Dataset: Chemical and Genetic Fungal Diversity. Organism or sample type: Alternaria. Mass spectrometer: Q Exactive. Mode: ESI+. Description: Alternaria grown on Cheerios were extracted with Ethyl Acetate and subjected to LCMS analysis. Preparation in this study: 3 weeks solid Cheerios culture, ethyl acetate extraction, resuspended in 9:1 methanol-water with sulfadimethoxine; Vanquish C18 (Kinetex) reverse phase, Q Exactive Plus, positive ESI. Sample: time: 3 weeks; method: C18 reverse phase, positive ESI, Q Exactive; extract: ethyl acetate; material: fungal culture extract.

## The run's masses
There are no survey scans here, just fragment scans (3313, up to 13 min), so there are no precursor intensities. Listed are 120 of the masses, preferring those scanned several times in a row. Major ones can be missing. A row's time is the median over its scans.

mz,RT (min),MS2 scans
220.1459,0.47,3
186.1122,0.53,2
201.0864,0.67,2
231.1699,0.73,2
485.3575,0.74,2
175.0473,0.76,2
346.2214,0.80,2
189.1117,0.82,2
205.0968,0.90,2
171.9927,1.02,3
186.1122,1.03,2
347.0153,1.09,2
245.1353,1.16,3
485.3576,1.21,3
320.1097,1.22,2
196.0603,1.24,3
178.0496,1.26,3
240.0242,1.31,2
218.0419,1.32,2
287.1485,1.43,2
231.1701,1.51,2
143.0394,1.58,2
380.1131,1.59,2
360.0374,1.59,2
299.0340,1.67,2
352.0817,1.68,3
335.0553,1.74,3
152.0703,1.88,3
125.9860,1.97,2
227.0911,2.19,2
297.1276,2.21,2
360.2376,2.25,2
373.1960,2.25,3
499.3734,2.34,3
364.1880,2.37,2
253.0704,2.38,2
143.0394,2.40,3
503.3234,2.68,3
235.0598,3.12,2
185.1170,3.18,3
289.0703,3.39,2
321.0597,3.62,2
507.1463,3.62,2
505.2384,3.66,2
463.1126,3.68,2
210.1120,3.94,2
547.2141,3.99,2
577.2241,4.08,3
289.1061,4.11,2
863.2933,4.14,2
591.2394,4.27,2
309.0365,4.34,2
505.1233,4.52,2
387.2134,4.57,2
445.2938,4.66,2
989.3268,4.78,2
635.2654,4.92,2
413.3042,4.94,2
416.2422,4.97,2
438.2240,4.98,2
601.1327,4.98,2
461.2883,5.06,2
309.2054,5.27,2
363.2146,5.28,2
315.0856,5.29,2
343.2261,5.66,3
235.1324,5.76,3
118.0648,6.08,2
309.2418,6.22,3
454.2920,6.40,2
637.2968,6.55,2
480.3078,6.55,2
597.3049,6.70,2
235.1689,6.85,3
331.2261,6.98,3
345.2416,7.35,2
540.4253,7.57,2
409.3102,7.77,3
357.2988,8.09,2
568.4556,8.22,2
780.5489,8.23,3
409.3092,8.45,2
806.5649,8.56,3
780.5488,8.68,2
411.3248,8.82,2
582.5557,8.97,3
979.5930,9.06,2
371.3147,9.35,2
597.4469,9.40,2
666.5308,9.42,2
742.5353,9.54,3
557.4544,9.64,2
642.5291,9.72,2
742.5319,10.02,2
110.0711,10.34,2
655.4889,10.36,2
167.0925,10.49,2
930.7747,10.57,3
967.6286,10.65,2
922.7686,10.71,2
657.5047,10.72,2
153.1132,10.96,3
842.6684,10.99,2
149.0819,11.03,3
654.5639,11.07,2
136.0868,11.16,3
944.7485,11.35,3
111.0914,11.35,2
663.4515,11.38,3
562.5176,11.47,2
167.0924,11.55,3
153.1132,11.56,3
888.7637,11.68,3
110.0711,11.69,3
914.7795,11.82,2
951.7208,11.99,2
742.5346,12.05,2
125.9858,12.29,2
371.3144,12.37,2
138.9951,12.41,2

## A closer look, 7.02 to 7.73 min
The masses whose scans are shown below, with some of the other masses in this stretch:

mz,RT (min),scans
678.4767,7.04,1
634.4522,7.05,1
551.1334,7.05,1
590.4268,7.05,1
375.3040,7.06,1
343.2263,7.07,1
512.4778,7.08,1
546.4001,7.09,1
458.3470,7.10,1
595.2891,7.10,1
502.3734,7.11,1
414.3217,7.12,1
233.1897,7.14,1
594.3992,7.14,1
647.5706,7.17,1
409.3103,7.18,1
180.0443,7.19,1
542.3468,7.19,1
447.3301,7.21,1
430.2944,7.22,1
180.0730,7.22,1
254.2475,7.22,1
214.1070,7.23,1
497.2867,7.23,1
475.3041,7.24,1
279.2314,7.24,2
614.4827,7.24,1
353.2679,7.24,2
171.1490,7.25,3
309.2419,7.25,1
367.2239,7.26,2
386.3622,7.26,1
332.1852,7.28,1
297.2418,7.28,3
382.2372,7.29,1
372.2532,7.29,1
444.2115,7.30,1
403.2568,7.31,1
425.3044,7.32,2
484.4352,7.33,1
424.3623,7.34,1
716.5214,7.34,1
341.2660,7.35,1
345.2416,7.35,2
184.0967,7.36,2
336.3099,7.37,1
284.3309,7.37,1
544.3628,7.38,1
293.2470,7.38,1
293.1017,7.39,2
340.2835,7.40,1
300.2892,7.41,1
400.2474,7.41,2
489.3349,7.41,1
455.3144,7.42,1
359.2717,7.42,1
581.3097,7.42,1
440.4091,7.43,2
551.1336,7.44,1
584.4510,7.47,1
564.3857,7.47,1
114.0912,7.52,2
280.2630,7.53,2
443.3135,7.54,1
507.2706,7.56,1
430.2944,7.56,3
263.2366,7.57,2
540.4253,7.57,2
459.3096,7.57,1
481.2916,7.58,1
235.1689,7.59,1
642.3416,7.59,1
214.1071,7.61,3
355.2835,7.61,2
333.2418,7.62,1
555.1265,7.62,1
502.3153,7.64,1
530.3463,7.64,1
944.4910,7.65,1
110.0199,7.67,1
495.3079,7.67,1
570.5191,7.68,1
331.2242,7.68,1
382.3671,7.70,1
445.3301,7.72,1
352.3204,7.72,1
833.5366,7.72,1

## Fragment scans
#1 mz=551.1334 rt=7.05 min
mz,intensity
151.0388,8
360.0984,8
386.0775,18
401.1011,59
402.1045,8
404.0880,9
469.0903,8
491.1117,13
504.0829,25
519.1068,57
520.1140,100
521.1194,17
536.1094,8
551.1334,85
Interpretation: Likely formula C32H22O9 ([M+H]+, ion C32H23O9+).
Annotated peaks: m/z 551.1334 C32H23O9+ precursor; m/z 520.1140 C31H20O8+•; m/z 519.1068 C31H19O8+ loss of CH4O; m/z 504.0829 C30H16O8+•; m/z 491.1117 C30H19O7+ loss of C2H4O2; m/z 469.0903 C27H17O8+ loss of C5H6O; m/z 401.1011 C24H17O6+ loss of C8H6O3; m/z 386.0775 C23H14O6+•; m/z 151.0388 C8H7O3+

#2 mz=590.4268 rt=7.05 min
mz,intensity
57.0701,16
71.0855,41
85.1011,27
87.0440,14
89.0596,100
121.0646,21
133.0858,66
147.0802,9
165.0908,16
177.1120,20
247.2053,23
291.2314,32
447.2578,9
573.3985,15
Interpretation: Composition C31H60NO9+; not identified further. Likely class: Phenol ethers.
Annotated peaks: m/z 573.3985 C31H57O9+ loss of NH3; m/z 447.2578 C22H39O9+ loss of C9H21N; m/z 291.2314 C19H31O2+; m/z 247.2053 C17H27O+; m/z 165.0908 C10H13O2+; m/z 147.0802 C10H11O+; m/z 121.0646 C8H9O+; m/z 87.0440 C4H7O2+; m/z 85.1011 C6H13+; m/z 71.0855 C5H11+; m/z 57.0701 C4H9+

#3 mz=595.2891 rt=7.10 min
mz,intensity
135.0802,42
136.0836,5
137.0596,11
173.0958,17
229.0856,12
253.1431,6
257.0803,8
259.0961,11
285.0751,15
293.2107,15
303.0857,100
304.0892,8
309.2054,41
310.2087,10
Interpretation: Ion formula probably C34H43O9+. Likely class: Benzene and substituted derivatives.
Annotated peaks: m/z 309.2054 C18H29O4+; m/z 303.0857 C16H15O6+; m/z 293.2107 C18H29O3+; m/z 285.0751 C16H13O5+; m/z 259.0961 C15H15O4+; m/z 257.0803 C15H13O4+; m/z 253.1431 C14H21O4+; m/z 229.0856 C14H13O3+; m/z 173.0958 C12H13O+; m/z 137.0596 C8H9O2+; m/z 135.0802 C9H11O+

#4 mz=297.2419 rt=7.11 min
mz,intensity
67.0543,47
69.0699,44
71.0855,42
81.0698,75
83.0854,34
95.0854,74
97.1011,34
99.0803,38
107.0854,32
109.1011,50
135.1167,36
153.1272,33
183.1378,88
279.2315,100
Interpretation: Composition C18H33O3+; not identified further.
Annotated peaks: m/z 279.2315 C18H31O2+ loss of H2O; m/z 183.1378 C11H19O2+ loss of C7H14O; m/z 153.1272 C10H17O+ loss of C8H16O2; m/z 135.1167 C10H15+ loss of C8H18O3; m/z 109.1011 C8H13+ loss of C10H20O3; m/z 107.0854 C8H11+ loss of C10H22O3; m/z 99.0803 C6H11O+ loss of C12H22O2; m/z 97.1011 C7H13+; m/z 95.0854 C7H11+; m/z 83.0854 C6H11+; m/z 81.0698 C6H9+; m/z 71.0855 C5H11+; m/z 69.0699 C5H9+; m/z 67.0543 C5H7+

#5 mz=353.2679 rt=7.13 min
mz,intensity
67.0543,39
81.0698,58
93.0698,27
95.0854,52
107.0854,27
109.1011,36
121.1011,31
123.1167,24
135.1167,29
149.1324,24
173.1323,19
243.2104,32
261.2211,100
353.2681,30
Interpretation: [M+H]+ of MG 18:3, C21H36O4.
Annotated peaks: m/z 353.2681 C21H37O4+ precursor; m/z 261.2211 C18H29O+ loss of C3H8O3; m/z 243.2104 C18H27+; m/z 173.1323 C13H17+; m/z 149.1324 C11H17+; m/z 135.1167 C10H15+; m/z 123.1167 C9H15+; m/z 109.1011 C8H13+; m/z 107.0854 C8H11+; m/z 95.0854 C7H11+; m/z 93.0698 C7H9+; m/z 81.0698 C6H9+; m/z 67.0543 C5H7+

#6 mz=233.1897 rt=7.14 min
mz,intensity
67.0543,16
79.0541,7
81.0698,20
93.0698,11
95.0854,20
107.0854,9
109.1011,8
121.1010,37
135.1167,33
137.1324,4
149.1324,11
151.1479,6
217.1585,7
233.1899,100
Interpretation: Composition C16H25O+; not identified further.
Annotated peaks: m/z 233.1899 C16H25O+ precursor; m/z 217.1585 C15H21O+ loss of CH4; m/z 151.1479 C11H19+ loss of C5H6O; m/z 149.1324 C11H17+ loss of C5H8O; m/z 137.1324 C10H17+ loss of C6H8O; m/z 135.1167 C10H15+ loss of C6H10O; m/z 109.1011 C8H13+ loss of C8H12O; m/z 107.0854 C8H11+ loss of C8H14O; m/z 95.0854 C7H11+ loss of C9H14O; m/z 93.0698 C7H9+ loss of C9H16O; m/z 81.0698 C6H9+ loss of C10H16O; m/z 79.0541 C6H7+ loss of C10H18O; m/z 67.0543 C5H7+ loss of C11H18O
Chance of each structure for C16H24O [M+H]+: 1-(2,6,6-Trimethyl-2-cyclohexen-1-yl)-1,6-heptadien-3-one, C=CCCC(=O)C=CC1C(C)=CCCC1(C)C (0.07); 2,6-ditert-butyl-4-ethenylphenol, C=Cc1cc(C(C)(C)C)c(O)c(C(C)(C)C)c1 (0.05); none of these (0.88)

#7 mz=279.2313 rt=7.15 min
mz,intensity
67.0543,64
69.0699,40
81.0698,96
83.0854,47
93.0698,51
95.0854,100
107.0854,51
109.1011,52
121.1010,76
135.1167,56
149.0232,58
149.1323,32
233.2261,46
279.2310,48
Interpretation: Composition C18H31O2+; not identified further. May be an in-source fragment.
Annotated peaks: m/z 279.2310 C18H31O2+ precursor; m/z 233.2261 C17H29+ loss of CH2O2; m/z 149.1323 C11H17+ loss of C7H14O2; m/z 135.1167 C10H15+ loss of C8H16O2; m/z 109.1011 C8H13+ loss of C10H18O2; m/z 107.0854 C8H11+ loss of C10H20O2; m/z 95.0854 C7H11+ loss of C11H20O2; m/z 93.0698 C7H9+ loss of C11H22O2; m/z 83.0854 C6H11+ loss of C12H20O2; m/z 81.0698 C6H9+ loss of C12H22O2; m/z 69.0699 C5H9+; m/z 67.0543 C5H7+

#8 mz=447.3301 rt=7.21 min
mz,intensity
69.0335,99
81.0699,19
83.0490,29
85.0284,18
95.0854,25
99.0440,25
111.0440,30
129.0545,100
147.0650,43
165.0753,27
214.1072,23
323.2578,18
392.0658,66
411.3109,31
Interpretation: Likely formula C24H46O7 ([M+H]+, ion C24H47O7+). This scan alone may not settle the call.
Annotated peaks: m/z 411.3109 C24H43O5+ loss of 2 H2O; m/z 165.0753 C6H13O5+; m/z 147.0650 C6H11O4+; m/z 129.0545 C6H9O3+; m/z 111.0440 C6H7O2+; m/z 99.0440 C5H7O2+; m/z 95.0854 C7H11+; m/z 85.0284 C4H5O2+; m/z 83.0490 C5H7O+; m/z 81.0699 C6H9+; m/z 69.0335 C4H5O+

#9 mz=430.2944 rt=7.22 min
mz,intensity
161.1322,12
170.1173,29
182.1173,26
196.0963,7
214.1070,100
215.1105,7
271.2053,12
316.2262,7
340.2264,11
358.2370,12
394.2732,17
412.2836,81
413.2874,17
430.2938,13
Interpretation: C26H39NO4, [M+H]+, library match (level 2). SMILES CCC(C)c1c(O)c(C(=O)C2C3C(C)CC(C)CC3C=CC2C2(C)OC2C)c(O)n1C.
Annotated peaks: m/z 430.2938 C26H40NO4+ precursor; m/z 412.2836 C26H38NO3+ loss of H2O; m/z 394.2732 C26H36NO2+ loss of 2 H2O; m/z 358.2370 C22H32NO3+ (*C1C=CC2CC(C)CC(C)C2C1C(=O)c1c(O)c(C(C)CC)n(C)c1O); m/z 340.2264 C22H30NO2+ loss of C4H10O2; m/z 316.2262 C20H30NO2+ loss of C6H10O2; m/z 214.1070 C10H16NO4+; m/z 196.0963 C10H14NO3+ (*C(=O)c1c(O)c(C(C)CC)n(C)c1O); m/z 182.1173 C10H16NO2+; m/z 170.1173 C9H16NO2+ (*c1c(O)c(C(C)CC)n(C)c1O); m/z 161.1322 C12H17+

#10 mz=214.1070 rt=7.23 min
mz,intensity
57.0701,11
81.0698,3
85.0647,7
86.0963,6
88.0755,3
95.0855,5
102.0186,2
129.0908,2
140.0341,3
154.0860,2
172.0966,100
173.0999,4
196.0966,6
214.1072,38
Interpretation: Composition C10H16NO4+; not identified further.
Annotated peaks: m/z 214.1072 C10H16NO4+ precursor; m/z 196.0966 C10H14NO3+ loss of H2O; m/z 172.0966 C8H14NO3+ loss of C2H2O; m/z 95.0855 C7H11+ loss of C3H5NO4; m/z 86.0963 C5H12N+ loss of C5H4O4; m/z 85.0647 C5H9O+ loss of C5H7NO3; m/z 57.0701 C4H9+ loss of C6H7NO4

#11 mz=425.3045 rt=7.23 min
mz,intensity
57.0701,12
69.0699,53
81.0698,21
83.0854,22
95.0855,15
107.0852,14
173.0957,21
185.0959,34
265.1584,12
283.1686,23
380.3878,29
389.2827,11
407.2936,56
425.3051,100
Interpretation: Composition C28H41O3+; not identified further.
Annotated peaks: m/z 425.3051 C28H41O3+ precursor; m/z 407.2936 C28H39O2+ loss of H2O; m/z 389.2827 C28H37O+ loss of 2 H2O; m/z 283.1686 C19H23O2+ loss of C9H18O; m/z 265.1584 C19H21O+ loss of C9H20O2; m/z 185.0959 C13H13O+; m/z 173.0957 C12H13O+; m/z 107.0852 C8H11+; m/z 95.0855 C7H11+; m/z 83.0854 C6H11+; m/z 81.0698 C6H9+; m/z 69.0699 C5H9+; m/z 57.0701 C4H9+

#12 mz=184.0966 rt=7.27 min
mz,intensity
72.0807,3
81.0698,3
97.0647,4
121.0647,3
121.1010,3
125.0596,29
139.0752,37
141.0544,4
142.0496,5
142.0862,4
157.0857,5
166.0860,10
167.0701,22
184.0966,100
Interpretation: Likely formula C9H13NO3 ([M+H]+, ion C9H14NO3+).
Annotated peaks: m/z 184.0966 C9H14NO3+ precursor; m/z 167.0701 C9H11O3+ loss of NH3; m/z 166.0860 C9H12NO2+ loss of H2O; m/z 157.0857 C8H13O3+ loss of HCN; m/z 142.0862 C7H12NO2+ loss of C2H2O; m/z 142.0496 C6H8NO3+ loss of C3H6; m/z 141.0544 C7H9O3+ loss of C2H5N; m/z 139.0752 C8H11O2+ loss of CH3NO; m/z 125.0596 C7H9O2+ loss of C2H5NO; m/z 121.0647 C8H9O+ loss of CH5NO2; m/z 97.0647 C6H9O+ loss of C3H5NO2; m/z 81.0698 C6H9+ loss of C3H5NO3; m/z 72.0807 C4H10N+ loss of C5H4O3
Chance of each structure for C9H13NO3 [M+H]+: 3-Aipta, CC(=O)C1=C(O)C(C(C)C)NC1=O (0.15); none of these (0.85)

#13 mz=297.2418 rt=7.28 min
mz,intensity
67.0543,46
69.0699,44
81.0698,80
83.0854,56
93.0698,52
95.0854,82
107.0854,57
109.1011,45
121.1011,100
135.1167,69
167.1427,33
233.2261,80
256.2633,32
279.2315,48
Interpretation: Composition C18H33O3+; not identified further.
Annotated peaks: m/z 279.2315 C18H31O2+ loss of H2O; m/z 233.2261 C17H29+ loss of CH2O2 + H2O; m/z 167.1427 C11H19O+ loss of C7H14O2; m/z 135.1167 C10H15+ loss of C8H18O3; m/z 109.1011 C8H13+ loss of C10H20O3; m/z 107.0854 C8H11+ loss of C10H22O3; m/z 95.0854 C7H11+; m/z 93.0698 C7H9+; m/z 83.0854 C6H11+; m/z 81.0698 C6H9+; m/z 69.0699 C5H9+; m/z 67.0543 C5H7+

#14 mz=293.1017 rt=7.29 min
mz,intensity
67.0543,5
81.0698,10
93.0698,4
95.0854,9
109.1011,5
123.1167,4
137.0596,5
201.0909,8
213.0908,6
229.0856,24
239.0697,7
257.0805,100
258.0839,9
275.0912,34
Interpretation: Level 3: C15H16O6 | [M+H]+ | Altenuene or isomer | c1c(OC)cc2c(c1O)C(=O)OC1(C)CC(O)C(O)C=C21.
Annotated peaks: m/z 275.0912 C15H15O5+ loss of H2O; m/z 257.0805 C15H13O4+ loss of 2 H2O; m/z 239.0697 C15H11O3+ loss of 3 H2O; m/z 229.0856 C14H13O3+ loss of CH2O2 + H2O; m/z 213.0908 C14H13O2+ loss of CH4O4; m/z 201.0909 C13H13O2+ loss of C2H4O4

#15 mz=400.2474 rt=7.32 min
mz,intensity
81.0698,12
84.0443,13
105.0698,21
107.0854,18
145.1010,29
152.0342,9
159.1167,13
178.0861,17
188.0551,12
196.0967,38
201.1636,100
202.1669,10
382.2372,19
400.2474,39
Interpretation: Formula C24H33NO4, ion [M+H]+. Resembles Altersetin (CC=CC=CC1C=CC2CC(C)CCC2C1(C)C(O)=C1C(=O)C(C(C)O)N=C1O) but not peak for peak; possibly an isomer. Ambiguous: CC=CC=CC1C=CC2CC(C)CCC2C1(C)C(=O)c1c(O)[nH]c(C(C)O)c1O fits too.
Annotated peaks: m/z 400.2474 C24H34NO4+ precursor; m/z 382.2372 C24H32NO3+ loss of H2O; m/z 201.1636 C15H21+ loss of C9H13NO4; m/z 196.0967 C10H14NO3+; m/z 178.0861 C10H12NO2+; m/z 159.1167 C12H15+; m/z 152.0342 C7H6NO3+; m/z 145.1010 C11H13+; m/z 107.0854 C8H11+; m/z 105.0698 C8H9+; m/z 84.0443 C4H6NO+; m/z 81.0698 C6H9+

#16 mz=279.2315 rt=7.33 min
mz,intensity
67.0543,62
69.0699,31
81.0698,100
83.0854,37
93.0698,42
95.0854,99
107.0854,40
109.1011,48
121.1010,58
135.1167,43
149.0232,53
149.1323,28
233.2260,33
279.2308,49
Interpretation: Composition C18H31O2+; not identified further. Likely class: Fatty Acyls.
Annotated peaks: m/z 279.2308 C18H31O2+ precursor; m/z 233.2260 C17H29+ loss of CH2O2; m/z 149.1323 C11H17+ loss of C7H14O2; m/z 135.1167 C10H15+ loss of C8H16O2; m/z 109.1011 C8H13+ loss of C10H18O2; m/z 107.0854 C8H11+ loss of C10H20O2; m/z 95.0854 C7H11+ loss of C11H20O2; m/z 93.0698 C7H9+ loss of C11H22O2; m/z 83.0854 C6H11+ loss of C12H20O2; m/z 81.0698 C6H9+ loss of C12H22O2; m/z 69.0699 C5H9+; m/z 67.0543 C5H7+

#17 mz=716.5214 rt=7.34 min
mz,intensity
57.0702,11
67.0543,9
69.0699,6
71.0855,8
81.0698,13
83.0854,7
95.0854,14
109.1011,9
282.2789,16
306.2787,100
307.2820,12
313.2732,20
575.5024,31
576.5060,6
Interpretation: Level 3: PE 34:2 | C39H74NO8P | [M+H]+.
Annotated peaks: m/z 575.5024 C37H67O4+ loss of C2H8NO4P; m/z 313.2732 C19H37O3+; m/z 306.2787 C20H36NO+; m/z 282.2789 C18H36NO+; m/z 109.1011 C8H13+; m/z 95.0854 C7H11+; m/z 83.0854 C6H11+; m/z 81.0698 C6H9+; m/z 71.0855 C5H11+; m/z 69.0699 C5H9+; m/z 67.0543 C5H7+; m/z 57.0702 C4H9+

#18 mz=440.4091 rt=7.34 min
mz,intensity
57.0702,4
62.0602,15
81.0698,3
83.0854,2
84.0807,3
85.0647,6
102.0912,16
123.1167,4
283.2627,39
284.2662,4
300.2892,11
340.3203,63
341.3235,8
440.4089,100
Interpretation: Likely formula C27H53NO3 ([M+H]+, ion C27H54NO3+).
Annotated peaks: m/z 440.4089 C27H54NO3+ precursor; m/z 340.3203 C21H42NO2+ loss of C6H12O; m/z 300.2892 C18H38NO2+ loss of C9H16O; m/z 283.2627 C18H35O2+ loss of C9H19NO; m/z 123.1167 C9H15+; m/z 102.0912 C5H12NO+; m/z 85.0647 C5H9O+; m/z 84.0807 C5H10N+; m/z 81.0698 C6H9+; m/z 62.0602 C2H8NO+; m/z 57.0702 C4H9+
Chance of each structure for C27H53NO3 [M+H]+: CCCCCCCCCCCCCCCC(=O)OCCN1C(C)(C)CC(O)CC1(C)C (in silico) (0.20); none of these (0.80)

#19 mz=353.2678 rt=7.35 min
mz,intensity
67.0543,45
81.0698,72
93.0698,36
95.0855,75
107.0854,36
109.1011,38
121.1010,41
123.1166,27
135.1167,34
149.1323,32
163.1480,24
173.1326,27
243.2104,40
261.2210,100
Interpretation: [M+H]+ of MG 18:3, C21H36O4.
Annotated peaks: m/z 261.2210 C18H29O+ loss of C3H8O3; m/z 243.2104 C18H27+; m/z 173.1326 C13H17+; m/z 163.1480 C12H19+ loss of C9H18O4; m/z 149.1323 C11H17+; m/z 135.1167 C10H15+; m/z 123.1166 C9H15+; m/z 109.1011 C8H13+; m/z 107.0854 C8H11+; m/z 95.0855 C7H11+; m/z 93.0698 C7H9+; m/z 81.0698 C6H9+; m/z 67.0543 C5H7+

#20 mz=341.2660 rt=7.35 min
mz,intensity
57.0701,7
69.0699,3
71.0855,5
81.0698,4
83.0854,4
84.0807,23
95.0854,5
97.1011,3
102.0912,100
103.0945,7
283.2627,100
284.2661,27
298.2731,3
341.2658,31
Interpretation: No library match. No formula scored well. By mass alone: 102.0912 C5H12NO+, 95.0854 C7H11+, 84.0807 C5H10N+, 57.0701 C4H9+. Possible markers: 84.0807 (lysine or pipecolate immonium).

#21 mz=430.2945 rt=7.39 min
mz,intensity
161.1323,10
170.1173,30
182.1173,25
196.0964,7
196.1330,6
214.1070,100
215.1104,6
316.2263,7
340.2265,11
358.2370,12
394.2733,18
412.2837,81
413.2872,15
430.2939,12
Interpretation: [M+H]+ of C26H39NO4; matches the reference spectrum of CCC(C)c1c(O)c(C(=O)C2C3C(C)CC(C)CC3C=CC2C2(C)OC2C)c(O)n1C.
Annotated peaks: m/z 430.2939 C26H40NO4+ precursor; m/z 412.2837 C26H38NO3+ loss of H2O; m/z 394.2733 C26H36NO2+ loss of 2 H2O; m/z 358.2370 C22H32NO3+ (*C1C=CC2CC(C)CC(C)C2C1C(=O)c1c(O)c(C(C)CC)n(C)c1O); m/z 340.2265 C22H30NO2+ loss of C4H10O2; m/z 316.2263 C20H30NO2+ loss of C6H10O2; m/z 214.1070 C10H16NO4+; m/z 196.1330 C11H18NO2+; m/z 196.0964 C10H14NO3+ (*C(=O)c1c(O)c(C(C)CC)n(C)c1O); m/z 182.1173 C10H16NO2+; m/z 170.1173 C9H16NO2+ (*c1c(O)c(C(C)CC)n(C)c1O); m/z 161.1323 C12H17+

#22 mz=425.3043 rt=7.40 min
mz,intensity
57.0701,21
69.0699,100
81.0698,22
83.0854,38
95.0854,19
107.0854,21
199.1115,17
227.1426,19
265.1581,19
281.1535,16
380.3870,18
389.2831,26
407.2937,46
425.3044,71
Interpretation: Composition C28H41O3+; not identified further.
Annotated peaks: m/z 425.3044 C28H41O3+ precursor; m/z 407.2937 C28H39O2+ loss of H2O; m/z 389.2831 C28H37O+ loss of 2 H2O; m/z 281.1535 C19H21O2+ loss of C9H20O; m/z 265.1581 C19H21O+ loss of C9H20O2; m/z 227.1426 C16H19O+ loss of C12H22O2; m/z 199.1115 C14H15O+; m/z 107.0854 C8H11+; m/z 95.0854 C7H11+; m/z 83.0854 C6H11+; m/z 81.0698 C6H9+; m/z 69.0699 C5H9+; m/z 57.0701 C4H9+

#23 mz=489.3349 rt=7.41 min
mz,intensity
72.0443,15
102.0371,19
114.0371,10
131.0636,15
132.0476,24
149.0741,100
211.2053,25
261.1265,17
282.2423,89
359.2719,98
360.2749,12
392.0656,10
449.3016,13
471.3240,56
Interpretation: Likely formula C25H48N2O5S ([M+H]+, ion C25H49N2O5S+).
Annotated peaks: m/z 471.3240 C25H47N2O4S+ loss of H2O; m/z 359.2719 C19H39N2O2S+ loss of C6H10O3; m/z 282.2423 C17H32NO2+; m/z 211.2053 C14H27O+; m/z 149.0741 C5H13N2OS+; m/z 132.0476 C5H10NOS+; m/z 131.0636 C5H11N2S+; m/z 114.0371 C5H8NS+; m/z 102.0371 C4H8NS+; m/z 72.0443 C3H6NO+
Chance of each structure for C25H48N2O5S [M+H]+: CCCCCCCCCCCCCC(=O)SCCNC(=O)CCNC(=O)C(O)C(C)(C)CO (in silico) (0.12); none of these (0.88)

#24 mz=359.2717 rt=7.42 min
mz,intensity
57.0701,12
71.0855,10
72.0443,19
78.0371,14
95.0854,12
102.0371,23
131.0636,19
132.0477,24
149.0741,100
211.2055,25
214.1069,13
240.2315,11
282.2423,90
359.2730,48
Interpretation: Likely formula C19H38N2O2S ([M+H]+, ion C19H39N2O2S+).
Annotated peaks: m/z 359.2730 C19H39N2O2S+ precursor; m/z 282.2423 C17H32NO2+ loss of C2H7NS; m/z 240.2315 C15H30NO+ loss of C4H9NOS; m/z 211.2055 C14H27O+ loss of C5H12N2OS; m/z 149.0741 C5H13N2OS+; m/z 132.0477 C5H10NOS+; m/z 131.0636 C5H11N2S+; m/z 102.0371 C4H8NS+; m/z 95.0854 C7H11+; m/z 78.0371 C2H8NS+; m/z 72.0443 C3H6NO+; m/z 71.0855 C5H11+; m/z 57.0701 C4H9+
Chance of each structure for C19H38N2O2S [M+H]+: CCCCCCCCCCCCCC(=O)NCCC(=O)NCCS (in silico) (0.20); none of these (0.80)

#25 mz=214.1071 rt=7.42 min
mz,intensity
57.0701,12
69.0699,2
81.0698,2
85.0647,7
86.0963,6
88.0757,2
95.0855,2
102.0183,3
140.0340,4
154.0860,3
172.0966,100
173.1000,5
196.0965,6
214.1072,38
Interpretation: Composition C10H16NO4+; not identified further.
Annotated peaks: m/z 214.1072 C10H16NO4+ precursor; m/z 196.0965 C10H14NO3+ loss of H2O; m/z 172.0966 C8H14NO3+ loss of C2H2O; m/z 86.0963 C5H12N+ loss of C5H4O4; m/z 85.0647 C5H9O+ loss of C5H7NO3; m/z 57.0701 C4H9+ loss of C6H7NO4

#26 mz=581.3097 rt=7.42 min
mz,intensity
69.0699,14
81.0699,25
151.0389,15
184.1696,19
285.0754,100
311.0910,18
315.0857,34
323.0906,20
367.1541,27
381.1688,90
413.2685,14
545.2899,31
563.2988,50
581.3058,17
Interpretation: Composition C34H45O8+; not identified further.
Annotated peaks: m/z 581.3058 C34H45O8+ precursor; m/z 563.2988 C34H43O7+ loss of H2O; m/z 545.2899 C34H41O6+ loss of 2 H2O; m/z 413.2685 C26H37O4+ loss of C8H8O4; m/z 381.1688 C23H25O5+; m/z 367.1541 C22H23O5+; m/z 323.0906 C19H15O5+; m/z 315.0857 C17H15O6+; m/z 311.0910 C18H15O5+; m/z 285.0754 C16H13O5+; m/z 151.0389 C8H7O3+; m/z 81.0699 C6H9+; m/z 69.0699 C5H9+

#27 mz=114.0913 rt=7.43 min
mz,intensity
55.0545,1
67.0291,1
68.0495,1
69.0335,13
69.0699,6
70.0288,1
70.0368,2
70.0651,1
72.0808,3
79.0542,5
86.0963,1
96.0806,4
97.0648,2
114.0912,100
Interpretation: Composition C6H12NO+; not identified further.
Annotated peaks: m/z 114.0912 C6H12NO+ precursor; m/z 97.0648 C6H9O+ loss of NH3; m/z 96.0806 C6H10N+ loss of H2O; m/z 86.0963 C5H12N+ loss of CO; m/z 79.0542 C6H7+ loss of H2O + NH3; m/z 72.0808 C4H10N+ loss of C2H2O; m/z 70.0651 C4H8N+ loss of C2H4O; m/z 70.0288 C3H4NO+ loss of C3H8; m/z 69.0699 C5H9+ loss of CH3NO; m/z 69.0335 C4H5O+ loss of C2H7N; m/z 68.0495 C4H6N+ loss of C2H6O; m/z 55.0545 C4H7+ loss of C2H5NO

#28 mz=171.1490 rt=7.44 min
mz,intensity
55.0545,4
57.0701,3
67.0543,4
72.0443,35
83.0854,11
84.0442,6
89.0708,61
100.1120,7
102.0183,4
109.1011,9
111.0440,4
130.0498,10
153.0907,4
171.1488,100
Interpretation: Likely formula C9H18N2O ([M+H]+, ion C9H19N2O+).
Annotated peaks: m/z 171.1488 C9H19N2O+ precursor; m/z 109.1011 C8H13+ loss of CH6N2O; m/z 100.1120 C6H14N+ loss of C3H5NO; m/z 89.0708 C3H9N2O+ loss of C6H10; m/z 84.0442 C4H6NO+ loss of C5H13N; m/z 83.0854 C6H11+ loss of C3H8N2O; m/z 72.0443 C3H6NO+ loss of C6H13N; m/z 67.0543 C5H7+ loss of C4H12N2O; m/z 57.0701 C4H9+ loss of C5H10N2O; m/z 55.0545 C4H7+ loss of C5H12N2O
Chance of each structure for C9H18N2O [M+H]+: 3-Cyclohexyl-1,1-dimethylurea, CN(C)C(=O)NC1CCCCC1 (0.14); none of these (0.86)

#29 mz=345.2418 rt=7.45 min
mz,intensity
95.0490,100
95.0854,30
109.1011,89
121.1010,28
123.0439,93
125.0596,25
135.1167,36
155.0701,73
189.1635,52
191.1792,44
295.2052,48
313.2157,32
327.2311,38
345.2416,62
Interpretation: Composition C22H33O3+; not identified further.
Annotated peaks: m/z 345.2416 C22H33O3+ precursor; m/z 327.2311 C22H31O2+ loss of H2O; m/z 313.2157 C21H29O2+ loss of CH4O; m/z 295.2052 C21H27O+; m/z 191.1792 C14H23+ loss of C8H10O3; m/z 189.1635 C14H21+ loss of C8H12O3; m/z 155.0701 C8H11O3+ loss of C14H22; m/z 135.1167 C10H15+; m/z 125.0596 C7H9O2+; m/z 123.0439 C7H7O2+; m/z 109.1011 C8H13+; m/z 95.0854 C7H11+; m/z 95.0490 C6H7O+

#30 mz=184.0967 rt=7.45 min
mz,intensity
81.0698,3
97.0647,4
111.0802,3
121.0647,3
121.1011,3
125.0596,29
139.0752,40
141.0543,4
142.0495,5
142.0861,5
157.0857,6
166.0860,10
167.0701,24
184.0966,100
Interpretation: Likely formula C9H13NO3 ([M+H]+, ion C9H14NO3+).
Annotated peaks: m/z 184.0966 C9H14NO3+ precursor; m/z 167.0701 C9H11O3+ loss of NH3; m/z 166.0860 C9H12NO2+ loss of H2O; m/z 157.0857 C8H13O3+ loss of HCN; m/z 142.0861 C7H12NO2+ loss of C2H2O; m/z 142.0495 C6H8NO3+ loss of C3H6; m/z 141.0543 C7H9O3+ loss of C2H5N; m/z 139.0752 C8H11O2+ loss of CH3NO; m/z 125.0596 C7H9O2+ loss of C2H5NO; m/z 121.0647 C8H9O+ loss of CH5NO2; m/z 111.0802 C7H11O+ loss of C2H3NO2; m/z 97.0647 C6H9O+ loss of C3H5NO2; m/z 81.0698 C6H9+ loss of C3H5NO3
Chance of each structure for C9H13NO3 [M+H]+: 3-Aipta, CC(=O)C1=C(O)C(C(C)C)NC1=O (0.15); none of these (0.85)

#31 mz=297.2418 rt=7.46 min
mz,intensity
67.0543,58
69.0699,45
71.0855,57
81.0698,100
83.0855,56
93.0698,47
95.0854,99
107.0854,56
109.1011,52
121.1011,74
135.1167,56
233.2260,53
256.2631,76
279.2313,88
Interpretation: Composition C18H33O3+; not identified further.
Annotated peaks: m/z 279.2313 C18H31O2+ loss of H2O; m/z 233.2260 C17H29+ loss of CH2O2 + H2O; m/z 135.1167 C10H15+ loss of C8H18O3; m/z 109.1011 C8H13+ loss of C10H20O3; m/z 107.0854 C8H11+ loss of C10H22O3; m/z 95.0854 C7H11+; m/z 93.0698 C7H9+; m/z 83.0855 C6H11+; m/z 81.0698 C6H9+; m/z 71.0855 C5H11+; m/z 69.0699 C5H9+; m/z 67.0543 C5H7+

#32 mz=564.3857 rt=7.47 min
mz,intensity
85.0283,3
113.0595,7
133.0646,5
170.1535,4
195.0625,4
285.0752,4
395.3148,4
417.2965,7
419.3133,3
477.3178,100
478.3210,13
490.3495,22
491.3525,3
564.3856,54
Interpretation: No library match. Tentative formulas, best first: C30H55NNaO7+, score 0.09. By mass alone: 113.0595 C6H9O2+.

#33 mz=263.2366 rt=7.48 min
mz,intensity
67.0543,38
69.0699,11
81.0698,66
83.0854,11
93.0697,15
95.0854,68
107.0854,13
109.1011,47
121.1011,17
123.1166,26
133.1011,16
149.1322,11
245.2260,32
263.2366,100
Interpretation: Composition C18H31O+; not identified further.
Annotated peaks: m/z 263.2366 C18H31O+ precursor; m/z 245.2260 C18H29+ loss of H2O; m/z 149.1322 C11H17+ loss of C7H14O; m/z 133.1011 C10H13+ loss of C8H18O; m/z 123.1166 C9H15+ loss of C9H16O; m/z 109.1011 C8H13+ loss of C10H18O; m/z 107.0854 C8H11+ loss of C10H20O; m/z 95.0854 C7H11+ loss of C11H20O; m/z 93.0697 C7H9+ loss of C11H22O; m/z 83.0854 C6H11+ loss of C12H20O; m/z 81.0698 C6H9+ loss of C12H22O; m/z 69.0699 C5H9+ loss of C13H22O; m/z 67.0543 C5H7+ loss of C13H24O

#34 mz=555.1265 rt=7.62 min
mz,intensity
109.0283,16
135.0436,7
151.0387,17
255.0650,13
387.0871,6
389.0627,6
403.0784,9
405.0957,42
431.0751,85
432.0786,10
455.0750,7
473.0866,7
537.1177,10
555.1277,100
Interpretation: Likely formula C31H22O10 ([M+H]+, ion C31H23O10+).
Annotated peaks: m/z 555.1277 C31H23O10+ precursor; m/z 537.1177 C31H21O9+ loss of H2O; m/z 473.0866 C26H17O9+ loss of C5H6O; m/z 455.0750 C26H15O8+ loss of C5H8O2; m/z 431.0751 C24H15O8+ loss of C7H8O2; m/z 405.0957 C23H17O7+ loss of C8H6O3; m/z 255.0650 C15H11O4+; m/z 151.0387 C8H7O3+; m/z 135.0436 C8H7O2+; m/z 109.0283 C6H5O2+

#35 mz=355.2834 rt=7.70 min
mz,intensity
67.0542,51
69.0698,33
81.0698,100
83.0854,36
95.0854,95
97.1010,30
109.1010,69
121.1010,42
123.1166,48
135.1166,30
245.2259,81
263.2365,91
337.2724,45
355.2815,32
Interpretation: Likely formula C21H38O4 ([M+H]+, ion C21H39O4+).
Annotated peaks: m/z 355.2815 C21H39O4+ precursor; m/z 337.2724 C21H37O3+ loss of H2O; m/z 263.2365 C18H31O+ loss of C3H8O3; m/z 245.2259 C18H29+; m/z 135.1166 C10H15+; m/z 123.1166 C9H15+; m/z 109.1010 C8H13+; m/z 97.1010 C7H13+; m/z 95.0854 C7H11+; m/z 83.0854 C6H11+; m/z 81.0698 C6H9+; m/z 69.0698 C5H9+; m/z 67.0542 C5H7+

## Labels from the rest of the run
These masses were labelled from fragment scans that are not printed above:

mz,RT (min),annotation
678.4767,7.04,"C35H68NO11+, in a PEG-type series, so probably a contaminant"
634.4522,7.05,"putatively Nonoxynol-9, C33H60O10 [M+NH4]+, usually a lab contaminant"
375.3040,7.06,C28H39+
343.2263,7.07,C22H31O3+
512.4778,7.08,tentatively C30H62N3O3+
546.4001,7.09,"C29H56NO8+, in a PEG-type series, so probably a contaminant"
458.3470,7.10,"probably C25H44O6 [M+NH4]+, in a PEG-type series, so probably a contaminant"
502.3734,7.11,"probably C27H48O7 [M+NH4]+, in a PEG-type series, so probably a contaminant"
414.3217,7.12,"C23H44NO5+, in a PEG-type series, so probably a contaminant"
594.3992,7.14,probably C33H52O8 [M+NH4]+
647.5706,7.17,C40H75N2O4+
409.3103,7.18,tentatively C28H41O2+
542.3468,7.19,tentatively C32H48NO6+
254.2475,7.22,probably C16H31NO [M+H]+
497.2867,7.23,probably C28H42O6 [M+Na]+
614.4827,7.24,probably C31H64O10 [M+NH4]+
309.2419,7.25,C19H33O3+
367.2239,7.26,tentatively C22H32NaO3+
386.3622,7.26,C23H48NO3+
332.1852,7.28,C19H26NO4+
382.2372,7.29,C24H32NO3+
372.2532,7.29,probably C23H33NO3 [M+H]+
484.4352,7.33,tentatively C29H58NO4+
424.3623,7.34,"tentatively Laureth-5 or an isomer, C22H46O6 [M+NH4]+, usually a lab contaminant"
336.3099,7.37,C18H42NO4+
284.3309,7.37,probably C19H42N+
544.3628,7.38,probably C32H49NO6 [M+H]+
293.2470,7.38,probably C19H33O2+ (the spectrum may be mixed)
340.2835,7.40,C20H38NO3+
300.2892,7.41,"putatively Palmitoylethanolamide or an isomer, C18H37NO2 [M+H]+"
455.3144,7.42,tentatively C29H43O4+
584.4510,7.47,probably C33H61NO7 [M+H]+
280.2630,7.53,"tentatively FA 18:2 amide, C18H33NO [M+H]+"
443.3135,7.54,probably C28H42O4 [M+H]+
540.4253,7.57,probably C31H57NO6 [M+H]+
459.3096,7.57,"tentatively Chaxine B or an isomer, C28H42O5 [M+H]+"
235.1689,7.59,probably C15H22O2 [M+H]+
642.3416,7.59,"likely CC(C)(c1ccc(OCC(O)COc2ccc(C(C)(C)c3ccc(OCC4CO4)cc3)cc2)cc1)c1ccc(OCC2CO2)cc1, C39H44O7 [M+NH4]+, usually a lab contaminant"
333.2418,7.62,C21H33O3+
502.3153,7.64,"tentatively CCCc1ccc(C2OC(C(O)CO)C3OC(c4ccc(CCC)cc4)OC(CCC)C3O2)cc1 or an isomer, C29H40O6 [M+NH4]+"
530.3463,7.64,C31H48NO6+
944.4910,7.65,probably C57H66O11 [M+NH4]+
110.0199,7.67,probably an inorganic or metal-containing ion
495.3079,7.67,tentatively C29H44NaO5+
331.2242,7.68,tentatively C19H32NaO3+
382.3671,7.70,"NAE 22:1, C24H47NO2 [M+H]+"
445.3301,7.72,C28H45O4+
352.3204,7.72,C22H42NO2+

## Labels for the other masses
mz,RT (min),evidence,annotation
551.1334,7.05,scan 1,probably C32H22O9 [M+H]+
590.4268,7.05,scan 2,"C31H60NO9+, in a PEG-type series, so probably a contaminant"
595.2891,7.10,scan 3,tentatively C34H43O9+
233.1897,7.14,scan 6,C16H25O+
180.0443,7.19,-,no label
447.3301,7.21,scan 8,probably C24H46O7 [M+H]+
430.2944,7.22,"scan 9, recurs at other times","putatively CCC(C)c1c(O)c(C(=O)C2C3C(C)CC(C)CC3C=CC2C2(C)OC2C)c(O)n1C, C26H39NO4 [M+H]+ (perhaps background, or a peak's tail)"
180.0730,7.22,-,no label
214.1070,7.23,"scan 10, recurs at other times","C10H16NO4+ (perhaps background, or a peak's tail)"
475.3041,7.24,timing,probably [M+H]+ of the molecule that gives 497.2867 (C28H42O6)
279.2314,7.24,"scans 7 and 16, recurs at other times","C18H31O2+ (perhaps background, or a peak's tail)"
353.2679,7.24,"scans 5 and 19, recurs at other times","MG 18:3, C21H36O4 [M+H]+ (perhaps background, or a peak's tail)"
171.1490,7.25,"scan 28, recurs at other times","probably C9H18N2O [M+H]+ (perhaps background, or a peak's tail)"
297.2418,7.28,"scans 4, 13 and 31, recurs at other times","C18H33O3+ (perhaps background, or a peak's tail)"
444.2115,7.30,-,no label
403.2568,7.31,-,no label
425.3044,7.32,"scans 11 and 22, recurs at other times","C28H41O3+ (perhaps background, or a peak's tail)"
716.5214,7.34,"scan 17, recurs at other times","PE 34:2, C39H74NO8P [M+H]+ (perhaps background, or a peak's tail)"
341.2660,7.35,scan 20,no label
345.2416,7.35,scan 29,C22H33O3+
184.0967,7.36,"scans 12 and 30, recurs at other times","probably C9H13NO3 [M+H]+ (perhaps background, or a peak's tail)"
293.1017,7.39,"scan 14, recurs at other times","tentatively Altenuene or an isomer, C15H16O6 [M+H]+ (perhaps background, or a peak's tail)"
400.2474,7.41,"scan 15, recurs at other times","tentatively Altersetin or an isomer, C24H33NO4 [M+H]+ (perhaps background, or a peak's tail)"
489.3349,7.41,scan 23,probably C25H48N2O5S [M+H]+
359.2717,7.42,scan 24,probably C19H38N2O2S [M+H]+
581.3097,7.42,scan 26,C34H45O8+
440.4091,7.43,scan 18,probably C27H53NO3 [M+H]+
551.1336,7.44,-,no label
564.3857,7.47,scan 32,no label
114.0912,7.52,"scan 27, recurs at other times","C6H12NO+ (perhaps background, or a peak's tail)"
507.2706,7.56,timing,probably [M+Na]+ of the molecule that gives 502.3153 (C29H40O6)
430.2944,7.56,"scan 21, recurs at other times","putatively CCC(C)c1c(O)c(C(=O)C2C3C(C)CC(C)CC3C=CC2C2(C)OC2C)c(O)n1C, C26H39NO4 [M+H]+ (perhaps background, or a peak's tail)"
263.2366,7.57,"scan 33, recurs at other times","C18H31O+ (perhaps background, or a peak's tail)"
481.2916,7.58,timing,probably [M+Na]+ of the molecule that gives 459.3096 (tentatively Chaxine B or an isomer)
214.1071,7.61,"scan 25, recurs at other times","C10H16NO4+ (perhaps background, or a peak's tail)"
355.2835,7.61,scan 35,probably C21H38O4 [M+H]+
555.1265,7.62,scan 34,probably C31H22O10 [M+H]+
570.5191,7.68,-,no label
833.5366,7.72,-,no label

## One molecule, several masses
- At 7.23 min, 2 masses probably come from one molecule, C28H42O6: 497.2867 [M+Na]+ and 475.3041 [M+H]+.
- At 7.57 min, 2 masses probably come from one molecule, tentatively Chaxine B or an isomer (C28H42O5): 459.3096 [M+H]+ and 481.2916 [M+Na]+.
- At 7.64 min, 2 masses probably come from one molecule, tentatively CCCc1ccc(C2OC(C(O)CO)C3OC(c4ccc(CCC)cc4)OC(CCC)C3O2)cc1 or an isomer (C29H40O6): 502.3153 [M+NH4]+ and 507.2706 [M+Na]+.